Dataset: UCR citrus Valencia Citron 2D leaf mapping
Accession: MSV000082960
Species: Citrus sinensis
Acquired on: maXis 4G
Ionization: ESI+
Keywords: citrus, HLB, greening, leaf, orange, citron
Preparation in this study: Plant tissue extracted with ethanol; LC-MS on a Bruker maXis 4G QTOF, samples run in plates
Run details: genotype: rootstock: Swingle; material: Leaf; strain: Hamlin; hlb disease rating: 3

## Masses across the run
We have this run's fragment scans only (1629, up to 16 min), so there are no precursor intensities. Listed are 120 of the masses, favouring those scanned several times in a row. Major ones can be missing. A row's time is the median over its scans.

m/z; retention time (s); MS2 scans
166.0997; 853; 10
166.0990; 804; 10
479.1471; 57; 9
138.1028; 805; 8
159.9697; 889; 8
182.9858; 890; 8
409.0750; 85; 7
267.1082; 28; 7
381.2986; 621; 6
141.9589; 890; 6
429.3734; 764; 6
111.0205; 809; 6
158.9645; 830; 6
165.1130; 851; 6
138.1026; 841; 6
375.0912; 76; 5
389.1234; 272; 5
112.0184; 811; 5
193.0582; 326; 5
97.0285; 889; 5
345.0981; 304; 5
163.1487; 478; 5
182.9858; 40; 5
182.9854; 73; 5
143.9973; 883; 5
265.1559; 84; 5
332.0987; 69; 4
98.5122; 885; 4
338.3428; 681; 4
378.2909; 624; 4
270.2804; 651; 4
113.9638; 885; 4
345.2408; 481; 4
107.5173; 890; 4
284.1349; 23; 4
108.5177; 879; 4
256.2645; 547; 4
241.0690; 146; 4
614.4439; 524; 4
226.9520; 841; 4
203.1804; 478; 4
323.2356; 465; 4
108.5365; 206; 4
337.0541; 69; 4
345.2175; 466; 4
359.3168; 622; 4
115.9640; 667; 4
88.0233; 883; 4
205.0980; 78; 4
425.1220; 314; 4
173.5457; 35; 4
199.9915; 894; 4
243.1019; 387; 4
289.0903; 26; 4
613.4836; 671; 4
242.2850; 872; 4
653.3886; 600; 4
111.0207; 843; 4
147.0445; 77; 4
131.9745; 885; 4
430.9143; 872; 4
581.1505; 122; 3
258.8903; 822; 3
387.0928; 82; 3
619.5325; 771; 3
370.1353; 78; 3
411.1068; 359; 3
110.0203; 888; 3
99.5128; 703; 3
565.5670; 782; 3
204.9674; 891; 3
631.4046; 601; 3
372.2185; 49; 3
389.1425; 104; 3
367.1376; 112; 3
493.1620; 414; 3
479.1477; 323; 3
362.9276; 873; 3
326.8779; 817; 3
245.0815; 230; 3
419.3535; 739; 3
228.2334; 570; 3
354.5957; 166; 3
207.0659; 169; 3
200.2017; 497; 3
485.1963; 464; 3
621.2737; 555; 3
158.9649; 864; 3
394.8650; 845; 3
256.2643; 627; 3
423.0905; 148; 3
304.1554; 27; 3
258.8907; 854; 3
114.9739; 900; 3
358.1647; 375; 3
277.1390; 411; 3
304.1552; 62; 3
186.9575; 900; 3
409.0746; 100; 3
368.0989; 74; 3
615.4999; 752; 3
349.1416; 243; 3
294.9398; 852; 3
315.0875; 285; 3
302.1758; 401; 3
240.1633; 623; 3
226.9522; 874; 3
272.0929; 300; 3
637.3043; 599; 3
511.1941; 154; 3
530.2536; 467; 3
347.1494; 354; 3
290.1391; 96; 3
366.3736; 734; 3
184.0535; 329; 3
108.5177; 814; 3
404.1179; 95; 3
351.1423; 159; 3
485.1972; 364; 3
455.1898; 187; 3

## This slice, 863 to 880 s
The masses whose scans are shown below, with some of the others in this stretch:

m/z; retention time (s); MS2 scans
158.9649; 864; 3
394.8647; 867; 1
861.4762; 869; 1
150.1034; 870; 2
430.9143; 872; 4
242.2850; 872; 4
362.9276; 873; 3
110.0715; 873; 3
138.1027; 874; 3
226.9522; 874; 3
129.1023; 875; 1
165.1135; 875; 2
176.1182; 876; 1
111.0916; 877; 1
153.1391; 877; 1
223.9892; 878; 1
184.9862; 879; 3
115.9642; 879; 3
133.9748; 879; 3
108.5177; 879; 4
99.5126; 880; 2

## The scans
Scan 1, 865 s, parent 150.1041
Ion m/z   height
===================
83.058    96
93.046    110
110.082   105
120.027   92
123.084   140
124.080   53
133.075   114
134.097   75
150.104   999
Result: Tentative composition C8H12N3+. A better scan would help confirm this.

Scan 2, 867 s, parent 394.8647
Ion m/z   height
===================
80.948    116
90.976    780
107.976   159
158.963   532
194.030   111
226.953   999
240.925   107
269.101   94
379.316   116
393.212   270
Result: Reads as inorganic or metal-containing ion.

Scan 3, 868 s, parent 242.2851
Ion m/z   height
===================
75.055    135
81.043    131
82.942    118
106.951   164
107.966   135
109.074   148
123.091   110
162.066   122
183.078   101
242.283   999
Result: The ion is C16H36N+. A better scan would help confirm this.

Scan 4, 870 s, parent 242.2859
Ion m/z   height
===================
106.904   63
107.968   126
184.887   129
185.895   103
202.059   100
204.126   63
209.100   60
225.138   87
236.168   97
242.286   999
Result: Tentative composition C16H36N+. A better scan would help confirm this.

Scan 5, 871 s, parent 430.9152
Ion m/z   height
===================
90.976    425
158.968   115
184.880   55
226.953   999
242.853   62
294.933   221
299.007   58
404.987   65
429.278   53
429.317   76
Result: Reads as salt cluster ion.

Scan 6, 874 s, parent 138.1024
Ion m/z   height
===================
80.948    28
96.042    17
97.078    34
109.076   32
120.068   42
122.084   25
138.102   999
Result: The ion is C7H12N3+.
Peaks:
138.102: precursor
109.076: C6H9N2+ (CH3N lost)

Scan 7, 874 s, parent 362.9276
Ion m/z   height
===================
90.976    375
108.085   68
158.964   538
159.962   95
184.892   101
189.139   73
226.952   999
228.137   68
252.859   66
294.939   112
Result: Reads as salt cluster ion. A better scan would help confirm this.

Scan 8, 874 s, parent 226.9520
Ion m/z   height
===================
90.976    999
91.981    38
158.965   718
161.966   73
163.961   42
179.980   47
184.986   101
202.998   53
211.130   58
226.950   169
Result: Reads as salt cluster ion.

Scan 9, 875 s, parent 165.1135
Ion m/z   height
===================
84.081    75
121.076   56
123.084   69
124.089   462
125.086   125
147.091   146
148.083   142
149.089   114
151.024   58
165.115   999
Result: Tentative composition C8H13N4+.

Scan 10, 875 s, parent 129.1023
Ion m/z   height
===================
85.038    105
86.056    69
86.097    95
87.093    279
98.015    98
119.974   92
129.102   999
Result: Ion C6H13N2O+, likely [M+H]+ of C6H12N2O; structure open.
Peaks:
129.102: precursor
87.093: C4H11N2+ (C2H2O lost)
86.097: C5H12N+ (HNCO lost)
85.038: C3H5N2O+ (C3H8 lost)
Ranked candidates for C6H12N2O [M+H]+:
1-Acetylpiperazine, CC(=O)N1CCNCC1, p=0.21
not listed, p=0.79

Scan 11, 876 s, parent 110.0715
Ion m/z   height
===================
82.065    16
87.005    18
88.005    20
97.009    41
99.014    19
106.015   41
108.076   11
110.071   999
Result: Ion C5H8N3+, likely [M+H]+ of C5H7N3; structure open.

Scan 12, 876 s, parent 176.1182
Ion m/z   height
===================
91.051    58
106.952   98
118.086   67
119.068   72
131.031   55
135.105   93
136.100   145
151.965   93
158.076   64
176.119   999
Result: Tentative composition C10H14N3+. A better scan would help confirm this.

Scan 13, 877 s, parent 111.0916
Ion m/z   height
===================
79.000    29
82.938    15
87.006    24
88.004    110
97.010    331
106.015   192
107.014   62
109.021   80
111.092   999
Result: Tentative composition C6H11N2+. A better scan would help confirm this.

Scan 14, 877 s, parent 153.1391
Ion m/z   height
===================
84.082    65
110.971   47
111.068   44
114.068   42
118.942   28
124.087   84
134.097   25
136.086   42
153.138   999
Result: Tentative composition C9H17N2+. A better scan would help confirm this.

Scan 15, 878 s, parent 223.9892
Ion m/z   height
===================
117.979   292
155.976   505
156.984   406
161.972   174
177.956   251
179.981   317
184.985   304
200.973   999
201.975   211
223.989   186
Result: Reads as inorganic or metal-containing ion.

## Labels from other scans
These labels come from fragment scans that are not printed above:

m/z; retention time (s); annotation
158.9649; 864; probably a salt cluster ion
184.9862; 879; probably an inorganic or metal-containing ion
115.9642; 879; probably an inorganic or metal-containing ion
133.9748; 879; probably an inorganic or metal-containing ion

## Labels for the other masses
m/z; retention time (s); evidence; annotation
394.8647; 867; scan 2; probably an inorganic or metal-containing ion
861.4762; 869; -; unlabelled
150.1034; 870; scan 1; tentatively C8H12N3+
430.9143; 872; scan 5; probably a salt cluster ion
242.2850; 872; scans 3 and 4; probably C16H36N+
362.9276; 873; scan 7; probably a salt cluster ion
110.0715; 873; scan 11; probably C5H7N3 [M+H]+
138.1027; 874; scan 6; C7H12N3+
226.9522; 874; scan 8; probably a salt cluster ion
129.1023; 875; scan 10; probably C6H12N2O [M+H]+
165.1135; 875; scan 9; tentatively C8H13N4+
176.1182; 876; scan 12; tentatively C10H14N3+
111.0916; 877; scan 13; tentatively C6H11N2+
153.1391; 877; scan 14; tentatively C9H17N2+
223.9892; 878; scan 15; probably an inorganic or metal-containing ion
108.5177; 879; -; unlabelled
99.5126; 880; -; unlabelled